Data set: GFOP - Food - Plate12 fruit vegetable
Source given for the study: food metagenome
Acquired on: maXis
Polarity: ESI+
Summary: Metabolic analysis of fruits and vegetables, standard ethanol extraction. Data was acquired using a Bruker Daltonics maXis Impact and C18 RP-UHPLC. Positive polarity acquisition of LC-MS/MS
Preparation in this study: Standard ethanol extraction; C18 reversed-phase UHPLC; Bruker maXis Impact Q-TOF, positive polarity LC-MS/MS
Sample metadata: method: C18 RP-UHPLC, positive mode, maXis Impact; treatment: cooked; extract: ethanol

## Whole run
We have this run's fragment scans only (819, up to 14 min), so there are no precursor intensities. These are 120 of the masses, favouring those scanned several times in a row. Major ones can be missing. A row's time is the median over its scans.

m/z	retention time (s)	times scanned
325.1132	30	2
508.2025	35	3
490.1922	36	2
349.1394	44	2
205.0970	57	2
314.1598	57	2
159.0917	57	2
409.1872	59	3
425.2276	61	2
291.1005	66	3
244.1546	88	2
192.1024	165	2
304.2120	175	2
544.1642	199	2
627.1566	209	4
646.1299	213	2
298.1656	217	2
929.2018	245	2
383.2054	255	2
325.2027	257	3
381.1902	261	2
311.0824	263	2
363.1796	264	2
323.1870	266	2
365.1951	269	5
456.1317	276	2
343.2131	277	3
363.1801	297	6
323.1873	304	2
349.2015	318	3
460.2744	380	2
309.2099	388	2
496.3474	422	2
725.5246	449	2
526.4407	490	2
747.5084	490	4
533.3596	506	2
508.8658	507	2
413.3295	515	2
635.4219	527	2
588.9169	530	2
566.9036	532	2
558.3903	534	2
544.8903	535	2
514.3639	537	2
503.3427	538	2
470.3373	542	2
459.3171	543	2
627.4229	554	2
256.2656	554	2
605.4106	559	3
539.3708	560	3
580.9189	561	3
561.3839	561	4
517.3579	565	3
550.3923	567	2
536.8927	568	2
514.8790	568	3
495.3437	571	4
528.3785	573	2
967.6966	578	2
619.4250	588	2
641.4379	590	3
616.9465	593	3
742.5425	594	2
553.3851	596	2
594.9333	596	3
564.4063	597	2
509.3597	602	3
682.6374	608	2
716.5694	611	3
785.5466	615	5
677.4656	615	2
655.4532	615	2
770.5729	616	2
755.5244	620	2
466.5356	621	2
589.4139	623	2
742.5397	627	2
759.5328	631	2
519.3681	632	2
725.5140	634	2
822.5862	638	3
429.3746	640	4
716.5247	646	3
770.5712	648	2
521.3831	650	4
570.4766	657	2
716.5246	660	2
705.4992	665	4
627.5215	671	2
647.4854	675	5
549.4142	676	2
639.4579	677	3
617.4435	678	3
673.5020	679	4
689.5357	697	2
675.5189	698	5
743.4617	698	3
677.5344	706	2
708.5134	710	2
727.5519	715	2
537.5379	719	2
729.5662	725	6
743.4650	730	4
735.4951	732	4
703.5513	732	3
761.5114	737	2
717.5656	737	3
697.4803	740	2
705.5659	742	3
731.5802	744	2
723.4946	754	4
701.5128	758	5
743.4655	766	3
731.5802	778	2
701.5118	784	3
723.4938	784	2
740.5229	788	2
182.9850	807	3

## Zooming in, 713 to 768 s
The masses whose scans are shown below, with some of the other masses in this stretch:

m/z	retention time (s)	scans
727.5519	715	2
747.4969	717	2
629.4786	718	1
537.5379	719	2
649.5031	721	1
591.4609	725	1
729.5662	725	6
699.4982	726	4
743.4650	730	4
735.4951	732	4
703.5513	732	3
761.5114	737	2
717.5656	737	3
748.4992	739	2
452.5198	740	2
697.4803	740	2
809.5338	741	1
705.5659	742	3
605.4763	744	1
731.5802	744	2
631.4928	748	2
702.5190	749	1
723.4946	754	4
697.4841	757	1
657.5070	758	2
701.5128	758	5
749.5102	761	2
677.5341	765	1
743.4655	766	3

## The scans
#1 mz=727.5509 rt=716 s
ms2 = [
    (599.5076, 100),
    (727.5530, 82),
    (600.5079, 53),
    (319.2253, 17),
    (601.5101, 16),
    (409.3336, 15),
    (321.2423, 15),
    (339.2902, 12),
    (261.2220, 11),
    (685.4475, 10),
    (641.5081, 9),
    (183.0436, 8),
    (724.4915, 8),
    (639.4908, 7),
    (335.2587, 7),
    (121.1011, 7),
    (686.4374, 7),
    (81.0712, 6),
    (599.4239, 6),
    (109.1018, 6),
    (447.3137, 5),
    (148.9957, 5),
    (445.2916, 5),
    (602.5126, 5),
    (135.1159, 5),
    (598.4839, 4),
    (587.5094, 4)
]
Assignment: Small ions: 121.1011 C9H13+, 109.1018 C8H13+.

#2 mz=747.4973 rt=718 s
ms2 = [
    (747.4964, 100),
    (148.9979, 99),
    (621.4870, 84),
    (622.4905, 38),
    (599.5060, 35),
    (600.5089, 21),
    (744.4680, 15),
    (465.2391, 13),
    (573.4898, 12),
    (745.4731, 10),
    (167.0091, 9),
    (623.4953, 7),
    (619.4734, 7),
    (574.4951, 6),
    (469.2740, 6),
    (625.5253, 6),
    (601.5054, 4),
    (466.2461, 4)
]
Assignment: [M+Na]+ of C41H73O8P; a weak lead is CCCCCC=CCC=CCCCCCCCC(=O)OCC(COP(=O)(O)OCC)OC(=O)CCCCCCCC=CCC=CCCCCC or something close to it. Class: Glycerophospholipids.
Annotated peaks: 148.9979 = C2H7NaO4P+; 573.4898 = C37H65O4+; 599.5060 = C39H67O4+; 747.4964 = C41H73NaO8P+ precursor

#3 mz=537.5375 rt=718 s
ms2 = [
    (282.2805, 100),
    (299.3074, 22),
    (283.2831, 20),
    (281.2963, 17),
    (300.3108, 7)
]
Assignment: [M+H]+ of C34H68N2O2; a weak lead is N-[2-(hexadecanoylamino)ethyl]hexadecanamide, CCCCCCCCCCCCCCCC(=O)NCCNC(=O)CCCCCCCCCCCCCCC or something close to it. Class: Fatty Acyls.
Annotated peaks: 281.2963 = C18H37N2+; 282.2805 = C18H36NO+; 299.3074 = C18H39N2O+

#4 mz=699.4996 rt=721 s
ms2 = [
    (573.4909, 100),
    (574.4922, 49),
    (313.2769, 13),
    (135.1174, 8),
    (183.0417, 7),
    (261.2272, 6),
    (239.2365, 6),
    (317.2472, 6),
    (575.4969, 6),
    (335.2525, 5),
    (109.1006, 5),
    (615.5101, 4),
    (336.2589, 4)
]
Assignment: [M+H]+ of C39H71O8P; a weak lead is CCC=CCC=CCC=CCCCCCCCC(=O)OC(COC(=O)CCCCCCCCCCCCCCC)COP(=O)(O)OCC or something close to it.
Annotated peaks: 109.1006 = C8H13+; 135.1174 = C10H15+; 183.0417 = C5H12O5P+; 239.2365 = C16H31O+; 317.2472 = C21H33O2+; 573.4909 = C37H65O4+; 615.5101 = C36H72O5P+

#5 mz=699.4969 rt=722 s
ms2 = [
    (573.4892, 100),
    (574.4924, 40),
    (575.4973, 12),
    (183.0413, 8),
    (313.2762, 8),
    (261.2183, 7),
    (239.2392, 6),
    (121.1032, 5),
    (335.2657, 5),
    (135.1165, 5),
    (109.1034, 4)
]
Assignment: [M+H]+ of C39H71O8P; a weak lead is CCC=CCC=CCC=CCCCCCCCC(=O)OC(COC(=O)CCCCCCCCCCCCCCC)COP(=O)(O)OCC or something close to it.
Annotated peaks: 135.1165 = C10H15+; 183.0413 = C5H12O5P+; 573.4892 = C37H65O4+

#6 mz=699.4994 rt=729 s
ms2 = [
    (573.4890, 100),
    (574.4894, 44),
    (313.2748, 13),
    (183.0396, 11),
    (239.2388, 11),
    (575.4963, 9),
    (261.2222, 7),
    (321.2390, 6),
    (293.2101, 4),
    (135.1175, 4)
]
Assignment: [M+H]+ of C39H71O8P; a weak lead is CCC=CCC=CCC=CCCCCCCCC(=O)OC(COC(=O)CCCCCCCCCCCCCCC)COP(=O)(O)OCC or something close to it. Class: Glycerophospholipids.
Annotated peaks: 135.1175 = C10H15+; 261.2222 = C18H29O+; 293.2101 = C18H29O3+; 313.2748 = C19H37O3+; 573.4890 = C37H65O4+

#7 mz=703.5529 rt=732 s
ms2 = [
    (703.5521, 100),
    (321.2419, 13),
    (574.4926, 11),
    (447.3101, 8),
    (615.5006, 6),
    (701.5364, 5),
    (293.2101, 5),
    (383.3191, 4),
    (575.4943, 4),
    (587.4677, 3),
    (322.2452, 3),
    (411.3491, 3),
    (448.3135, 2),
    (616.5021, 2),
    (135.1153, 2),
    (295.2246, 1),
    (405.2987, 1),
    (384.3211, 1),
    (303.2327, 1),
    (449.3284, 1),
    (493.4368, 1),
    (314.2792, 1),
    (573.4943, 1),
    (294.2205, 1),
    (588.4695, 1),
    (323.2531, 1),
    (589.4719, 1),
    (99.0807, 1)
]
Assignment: Tentative composition C41H76NaO7+.
Annotated peaks: 99.0807 = C6H11O+; 295.2246 = C16H32NaO3+; 303.2327 = C20H31O2+; 411.3491 = C25H47O4+; 447.3101 = C25H44NaO5+; 449.3284 = C27H45O5+; 493.4368 = C33H58NaO+; 587.4677 = C35H64NaO5+; 615.5006 = C39H67O5+; 703.5521 = C41H76NaO7+ precursor

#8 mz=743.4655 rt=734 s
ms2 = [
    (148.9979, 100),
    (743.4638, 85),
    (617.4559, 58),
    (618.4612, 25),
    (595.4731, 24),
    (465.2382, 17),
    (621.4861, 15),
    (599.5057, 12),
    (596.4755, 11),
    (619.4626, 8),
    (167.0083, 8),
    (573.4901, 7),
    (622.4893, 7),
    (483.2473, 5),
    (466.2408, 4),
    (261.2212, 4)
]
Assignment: [M+Na]+ of C41H69O8P; a weak lead is CCC=CCC=CCC=CCCCCCCCC(=O)OCC(COP(=O)(O)OCC)OC(=O)CCCCCCCC=CCC=CCC=CCC or something close to it. Class: Glycerophospholipids.
Annotated peaks: 148.9979 = C2H7NaO4P+; 167.0083 = C2H9NaO5P+; 261.2212 = C18H29O+; 573.4901 = C37H65O4+; 599.5057 = C39H67O4+; 621.4861 = C39H66NaO4+; 743.4638 = C41H69NaO8P+ precursor

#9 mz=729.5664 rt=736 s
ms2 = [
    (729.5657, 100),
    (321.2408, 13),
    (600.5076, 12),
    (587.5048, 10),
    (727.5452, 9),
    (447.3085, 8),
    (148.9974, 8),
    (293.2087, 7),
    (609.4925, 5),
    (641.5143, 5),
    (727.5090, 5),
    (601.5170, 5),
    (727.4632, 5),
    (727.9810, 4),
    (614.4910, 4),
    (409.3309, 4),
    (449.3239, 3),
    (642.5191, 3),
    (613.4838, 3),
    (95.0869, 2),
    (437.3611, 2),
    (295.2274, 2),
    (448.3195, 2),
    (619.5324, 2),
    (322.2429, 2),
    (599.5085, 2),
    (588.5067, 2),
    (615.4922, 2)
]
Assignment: Unknown.

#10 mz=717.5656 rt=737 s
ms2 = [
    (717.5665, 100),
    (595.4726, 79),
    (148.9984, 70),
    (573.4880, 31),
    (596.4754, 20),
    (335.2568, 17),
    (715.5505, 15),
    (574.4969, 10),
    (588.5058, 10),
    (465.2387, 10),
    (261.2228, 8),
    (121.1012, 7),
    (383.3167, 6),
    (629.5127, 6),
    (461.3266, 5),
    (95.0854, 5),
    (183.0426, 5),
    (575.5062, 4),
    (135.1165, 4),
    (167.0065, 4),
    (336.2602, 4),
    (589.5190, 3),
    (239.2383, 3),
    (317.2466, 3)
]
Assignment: Small ions: 135.1165 C10H15+, 121.1012 C9H13+, 95.0854 C7H11+.

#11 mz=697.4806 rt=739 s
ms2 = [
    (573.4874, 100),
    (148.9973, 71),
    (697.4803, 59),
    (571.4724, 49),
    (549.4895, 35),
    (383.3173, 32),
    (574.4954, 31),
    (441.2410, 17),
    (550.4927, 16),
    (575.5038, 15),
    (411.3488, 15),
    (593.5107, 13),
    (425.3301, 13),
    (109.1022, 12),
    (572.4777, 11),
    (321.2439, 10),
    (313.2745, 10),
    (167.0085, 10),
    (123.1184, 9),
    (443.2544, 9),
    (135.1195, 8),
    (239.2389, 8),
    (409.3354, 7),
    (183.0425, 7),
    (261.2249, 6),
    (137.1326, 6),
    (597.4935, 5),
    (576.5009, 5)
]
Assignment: C37H71NaO8P+; most likely C37H71O8P as [M+Na]+. No structure assigned.
Annotated peaks: 109.1022 = C8H13+; 137.1326 = C10H17+; 148.9973 = C2H7NaO4P+; 167.0085 = C2H9NaO5P+; 313.2745 = C19H37O3+; 321.2439 = C20H33O3+; 383.3173 = C23H43O4+; 411.3488 = C25H47O4+; 549.4895 = C35H65O4+; 571.4724 = C35H64NaO4+; 573.4874 = C35H66NaO4+; 575.5038 = C35H68NaO4+; 697.4803 = C37H71NaO8P+ precursor

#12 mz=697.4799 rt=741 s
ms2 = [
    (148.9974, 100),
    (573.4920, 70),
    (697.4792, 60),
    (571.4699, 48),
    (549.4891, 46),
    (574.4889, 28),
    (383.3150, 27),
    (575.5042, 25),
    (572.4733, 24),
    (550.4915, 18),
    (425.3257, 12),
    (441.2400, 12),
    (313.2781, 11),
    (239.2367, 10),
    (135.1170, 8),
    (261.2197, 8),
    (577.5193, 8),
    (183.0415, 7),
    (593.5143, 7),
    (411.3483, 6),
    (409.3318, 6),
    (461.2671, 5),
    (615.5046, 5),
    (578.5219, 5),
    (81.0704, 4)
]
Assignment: C37H71NaO8P+; most likely C37H71O8P as [M+Na]+. No structure assigned.
Annotated peaks: 81.0704 = C6H9+; 135.1170 = C10H15+; 148.9974 = C2H7NaO4P+; 239.2367 = C16H31O+; 409.3318 = C25H45O4+; 411.3483 = C25H47O4+; 441.2400 = C21H39NaO6P+; 461.2671 = C23H42O7P+; 549.4891 = C35H65O4+; 571.4699 = C35H64NaO4+; 575.5042 = C35H68NaO4+; 577.5193 = C35H70NaO4+; 697.4792 = C37H71NaO8P+ precursor

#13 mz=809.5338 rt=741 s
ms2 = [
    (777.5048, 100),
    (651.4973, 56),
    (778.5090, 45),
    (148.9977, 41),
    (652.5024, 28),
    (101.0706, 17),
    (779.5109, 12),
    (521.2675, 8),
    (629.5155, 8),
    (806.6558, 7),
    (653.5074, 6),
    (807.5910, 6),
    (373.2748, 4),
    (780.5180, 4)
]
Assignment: Neutral losses: CH4O to 777.5048. Small ions: 101.0706 C4H9N2O+.

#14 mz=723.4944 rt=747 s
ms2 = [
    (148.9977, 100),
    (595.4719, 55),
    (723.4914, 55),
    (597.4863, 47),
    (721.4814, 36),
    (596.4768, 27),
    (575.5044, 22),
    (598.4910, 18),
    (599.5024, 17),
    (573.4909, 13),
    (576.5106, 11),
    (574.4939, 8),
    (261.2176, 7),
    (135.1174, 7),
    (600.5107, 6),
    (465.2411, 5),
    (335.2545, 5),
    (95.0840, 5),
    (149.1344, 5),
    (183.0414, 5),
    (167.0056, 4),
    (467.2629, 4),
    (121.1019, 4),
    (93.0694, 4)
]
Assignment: [M+Na]+ of C39H73O8P; a weak lead is 1-palmitoyl-2-linoleoyl-glycero-3-phosphoethanol, CCCCCC=CCC=CCCCCCCCC(=O)OC(COC(=O)CCCCCCCCCCCCCCC)COP(=O)(O)OCC or something close to it. Class: Glycerophospholipids. Another ion of the same compound would help confirm this.
Annotated peaks: 93.0694 = C7H9+; 121.1019 = C9H13+; 135.1174 = C10H15+; 148.9977 = C2H7NaO4P+; 261.2176 = C16H30NaO+; 335.2545 = C19H36NaO3+; 573.4909 = C37H65O4+; 599.5024 = C37H68NaO4+; 723.4914 = C39H73NaO8P+ precursor

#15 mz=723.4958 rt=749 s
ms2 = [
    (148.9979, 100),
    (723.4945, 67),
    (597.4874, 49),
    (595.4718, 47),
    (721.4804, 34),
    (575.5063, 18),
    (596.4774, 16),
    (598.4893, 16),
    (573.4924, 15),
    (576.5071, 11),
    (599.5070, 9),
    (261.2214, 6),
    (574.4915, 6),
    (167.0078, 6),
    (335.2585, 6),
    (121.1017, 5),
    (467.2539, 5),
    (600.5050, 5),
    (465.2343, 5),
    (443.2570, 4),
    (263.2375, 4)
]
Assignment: Tentative composition C39H73NaO8P+. Another ion of the same compound would help confirm this.
Annotated peaks: 121.1017 = C9H13+; 148.9979 = C2H7NaO4P+; 167.0078 = C2H9NaO5P+; 261.2214 = C18H29O+; 263.2375 = C18H31O+; 335.2585 = C21H35O3+; 443.2570 = C23H40O6P+; 467.2539 = C23H41NaO6P+; 575.5063 = C37H67O4+; 723.4945 = C39H73NaO8P+ precursor

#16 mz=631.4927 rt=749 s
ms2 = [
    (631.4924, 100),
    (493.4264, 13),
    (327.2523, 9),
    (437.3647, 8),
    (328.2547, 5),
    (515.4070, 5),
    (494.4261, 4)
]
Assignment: Tentative composition C37H68NaO6+.
Annotated peaks: 437.3647 = C27H49O4+; 493.4264 = C31H57O4+; 515.4070 = C31H56NaO4+; 631.4924 = C37H68NaO6+ precursor

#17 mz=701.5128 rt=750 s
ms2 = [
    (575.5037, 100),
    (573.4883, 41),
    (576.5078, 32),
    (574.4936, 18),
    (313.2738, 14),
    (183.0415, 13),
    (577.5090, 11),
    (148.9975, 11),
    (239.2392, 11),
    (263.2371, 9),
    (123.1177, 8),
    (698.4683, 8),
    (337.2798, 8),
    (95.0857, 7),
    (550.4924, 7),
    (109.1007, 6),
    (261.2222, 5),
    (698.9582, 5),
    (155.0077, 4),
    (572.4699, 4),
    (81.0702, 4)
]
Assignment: Appears at about the same time as scan 14, and the two masses fit one molecule, C39H73O8P, as [M+Na]+ there and [M+H]+ here. [M+H]+ of C39H73O8P; a weak lead is 1-palmitoyl-2-linoleoyl-glycero-3-phosphoethanol, CCCCCC=CCC=CCCCCCCCC(=O)OC(COC(=O)CCCCCCCCCCCCCCC)COP(=O)(O)OCC or something close to it.
Annotated peaks: 81.0702 = C6H9+; 95.0857 = C7H11+; 109.1007 = C8H13+; 123.1177 = C9H15+; 183.0415 = C5H12O5P+; 261.2222 = C18H29O+; 263.2371 = C18H31O+; 313.2738 = C19H37O3+; 573.4883 = C37H65O4+; 575.5037 = C37H67O4+

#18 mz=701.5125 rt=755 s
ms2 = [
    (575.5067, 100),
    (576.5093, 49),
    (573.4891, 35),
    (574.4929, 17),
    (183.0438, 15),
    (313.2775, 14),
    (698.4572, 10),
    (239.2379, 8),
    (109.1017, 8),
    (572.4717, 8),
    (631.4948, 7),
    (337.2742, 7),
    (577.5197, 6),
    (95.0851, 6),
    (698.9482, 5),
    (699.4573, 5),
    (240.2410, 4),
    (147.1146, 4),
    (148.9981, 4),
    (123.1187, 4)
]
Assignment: Elutes with scan 14, and together they fit one molecule, C39H73O8P, as [M+Na]+ there and [M+H]+ here. [M+H]+ of C39H73O8P; a weak lead is 1-palmitoyl-2-linoleoyl-glycero-3-phosphoethanol, CCCCCC=CCC=CCCCCCCCC(=O)OC(COC(=O)CCCCCCCCCCCCCCC)COP(=O)(O)OCC or something close to it. Class: Glycerophospholipids.
Annotated peaks: 95.0851 = C7H11+; 109.1017 = C8H13+; 183.0438 = C12H7O2+; 239.2379 = C16H31O+; 337.2742 = C21H37O3+; 573.4891 = C37H65O4+; 575.5067 = C37H67O4+; 577.5197 = C37H69O4+

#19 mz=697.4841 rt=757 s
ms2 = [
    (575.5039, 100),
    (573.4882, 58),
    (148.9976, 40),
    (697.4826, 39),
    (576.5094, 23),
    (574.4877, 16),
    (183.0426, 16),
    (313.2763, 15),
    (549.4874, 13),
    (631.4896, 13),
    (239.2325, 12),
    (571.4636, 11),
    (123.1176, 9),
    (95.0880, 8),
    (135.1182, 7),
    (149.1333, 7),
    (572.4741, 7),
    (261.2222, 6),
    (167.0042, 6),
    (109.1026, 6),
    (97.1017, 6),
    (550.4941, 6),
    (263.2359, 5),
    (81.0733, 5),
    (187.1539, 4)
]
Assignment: C37H71NaO8P+; most likely C37H71O8P as [M+Na]+. No structure assigned.
Annotated peaks: 97.1017 = C7H13+; 123.1176 = C9H15+; 148.9976 = C2H7NaO4P+; 149.1333 = C11H17+; 261.2222 = C18H29O+; 573.4882 = C35H66NaO4+; 575.5039 = C35H68NaO4+; 697.4826 = C37H71NaO8P+ precursor

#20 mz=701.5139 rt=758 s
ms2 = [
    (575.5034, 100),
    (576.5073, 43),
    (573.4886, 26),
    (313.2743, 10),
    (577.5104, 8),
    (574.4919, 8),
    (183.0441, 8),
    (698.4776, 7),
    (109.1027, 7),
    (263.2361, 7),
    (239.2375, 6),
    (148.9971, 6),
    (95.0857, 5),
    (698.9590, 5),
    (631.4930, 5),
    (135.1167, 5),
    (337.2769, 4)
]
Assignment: Elutes with scan 14, and the two masses fit one molecule, C39H73O8P, as [M+Na]+ there and [M+H]+ here. [M+H]+ of C39H73O8P; a weak lead is 1-palmitoyl-2-linoleoyl-glycero-3-phosphoethanol, CCCCCC=CCC=CCCCCCCCC(=O)OC(COC(=O)CCCCCCCCCCCCCCC)COP(=O)(O)OCC or something close to it. Class: Glycerophospholipids.
Annotated peaks: 95.0857 = C7H11+; 135.1167 = C10H15+; 183.0441 = C12H7O2+; 239.2375 = C16H31O+; 263.2361 = C18H31O+; 313.2743 = C19H37O3+; 573.4886 = C37H65O4+; 575.5034 = C37H67O4+

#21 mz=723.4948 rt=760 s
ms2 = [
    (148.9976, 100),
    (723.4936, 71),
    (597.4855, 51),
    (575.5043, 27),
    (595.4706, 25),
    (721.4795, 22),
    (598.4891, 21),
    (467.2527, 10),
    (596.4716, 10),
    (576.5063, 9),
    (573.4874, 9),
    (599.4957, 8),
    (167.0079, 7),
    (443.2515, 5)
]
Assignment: [M+Na]+ of C39H73O8P; a weak lead is CCCCCC=CCC=CCCCCCCCC(=O)OCC(COP(=O)(O)OCC)OC(=O)CCCCCCCCCCCCCCC or something close to it. Class: Glycerophospholipids.
Annotated peaks: 148.9976 = C2H7NaO4P+; 167.0079 = C2H9NaO5P+; 443.2515 = C21H41NaO6P+; 467.2527 = C23H41NaO6P+; 723.4936 = C39H73NaO8P+ precursor

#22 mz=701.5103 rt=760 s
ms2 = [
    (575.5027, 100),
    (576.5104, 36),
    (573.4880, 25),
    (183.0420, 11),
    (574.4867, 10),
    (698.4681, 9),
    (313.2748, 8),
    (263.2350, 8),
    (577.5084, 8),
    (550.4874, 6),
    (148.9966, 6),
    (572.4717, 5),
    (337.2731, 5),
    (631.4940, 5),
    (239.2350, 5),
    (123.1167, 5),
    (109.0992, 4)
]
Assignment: This mass peaks at the same time as that of scan 14, and the two masses fit one molecule, C39H73O8P, as [M+Na]+ there and [M+H]+ here. [M+H]+ of C39H73O8P; a weak lead is 1-palmitoyl-2-linoleoyl-glycero-3-phosphoethanol, CCCCCC=CCC=CCCCCCCCC(=O)OC(COC(=O)CCCCCCCCCCCCCCC)COP(=O)(O)OCC or something close to it. Class: Glycerophospholipids.
Annotated peaks: 123.1167 = C9H15+; 183.0420 = C5H12O5P+; 313.2748 = C19H37O3+; 337.2731 = C21H37O3+; 573.4880 = C37H65O4+; 575.5027 = C37H67O4+; 576.5104 = C37H68O4+•

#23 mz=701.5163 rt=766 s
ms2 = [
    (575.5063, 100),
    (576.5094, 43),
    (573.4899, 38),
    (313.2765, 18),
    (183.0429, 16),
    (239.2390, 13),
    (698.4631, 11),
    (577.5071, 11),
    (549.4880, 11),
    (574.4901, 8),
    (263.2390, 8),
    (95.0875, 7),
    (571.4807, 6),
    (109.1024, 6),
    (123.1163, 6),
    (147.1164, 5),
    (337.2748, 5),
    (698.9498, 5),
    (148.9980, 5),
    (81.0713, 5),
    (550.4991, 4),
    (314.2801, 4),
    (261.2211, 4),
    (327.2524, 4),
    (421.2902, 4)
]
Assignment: This mass peaks at the same time as that of scan 14, and together they fit one molecule, C39H73O8P, as [M+Na]+ there and [M+H]+ here. [M+H]+ of C39H73O8P; a weak lead is 1-palmitoyl-2-linoleoyl-glycero-3-phosphoethanol, CCCCCC=CCC=CCCCCCCCC(=O)OC(COC(=O)CCCCCCCCCCCCCCC)COP(=O)(O)OCC or something close to it. Class: Glycerophospholipids.
Annotated peaks: 123.1163 = C9H15+; 147.1164 = C11H15+; 261.2211 = C18H29O+; 327.2524 = C19H35O4+; 337.2748 = C21H37O3+; 549.4880 = C35H65O4+; 573.4899 = C37H65O4+; 575.5063 = C37H67O4+

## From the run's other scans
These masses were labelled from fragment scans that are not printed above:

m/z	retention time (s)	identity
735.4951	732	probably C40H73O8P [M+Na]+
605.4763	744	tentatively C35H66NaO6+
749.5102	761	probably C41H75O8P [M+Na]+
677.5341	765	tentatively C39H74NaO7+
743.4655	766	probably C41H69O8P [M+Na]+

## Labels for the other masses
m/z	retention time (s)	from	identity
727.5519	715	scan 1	unknown
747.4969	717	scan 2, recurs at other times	tentatively CCCCCC=CCC=CCCCCCCCC(=O)OCC(COP(=O)(O)OCC)OC(=O)CCCCCCCC=CCC=CCCCCC or an isomer, C41H73O8P [M+Na]+ (perhaps background, or a peak's tail)
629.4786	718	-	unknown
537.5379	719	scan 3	tentatively N-[2-(hexadecanoylamino)ethyl]hexadecanamide or an isomer, C34H68N2O2 [M+H]+, usually a lab contaminant
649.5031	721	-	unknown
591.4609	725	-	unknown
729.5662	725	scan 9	unknown
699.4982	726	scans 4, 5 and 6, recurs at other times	tentatively CCC=CCC=CCC=CCCCCCCCC(=O)OC(COC(=O)CCCCCCCCCCCCCCC)COP(=O)(O)OCC or an isomer, C39H71O8P [M+H]+ (perhaps background, or a peak's tail)
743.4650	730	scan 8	tentatively CCC=CCC=CCC=CCCCCCCCC(=O)OCC(COP(=O)(O)OCC)OC(=O)CCCCCCCC=CCC=CCC=CCC or an isomer, C41H69O8P [M+Na]+
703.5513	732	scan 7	tentatively C41H76NaO7+
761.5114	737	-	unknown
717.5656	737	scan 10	unknown
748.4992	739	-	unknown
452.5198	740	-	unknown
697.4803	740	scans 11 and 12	probably C37H71O8P [M+Na]+
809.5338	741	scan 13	unknown
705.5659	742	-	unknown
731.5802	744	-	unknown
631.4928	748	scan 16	tentatively C37H68NaO6+
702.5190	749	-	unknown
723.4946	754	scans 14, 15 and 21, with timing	probably [M+Na]+ of the molecule that gives 701.5128 (C39H73O8P)
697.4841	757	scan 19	probably C37H71O8P [M+Na]+
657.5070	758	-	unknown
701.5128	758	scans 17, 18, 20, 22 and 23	tentatively 1-palmitoyl-2-linoleoyl-glycero-3-phosphoethanol or an isomer, C39H73O8P [M+H]+

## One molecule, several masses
- At 758 s, 2 masses probably come from one molecule, tentatively 1-palmitoyl-2-linoleoyl-glycero-3-phosphoethanol or an isomer (C39H73O8P): 701.5128 [M+H]+ and 723.4946 [M+Na]+.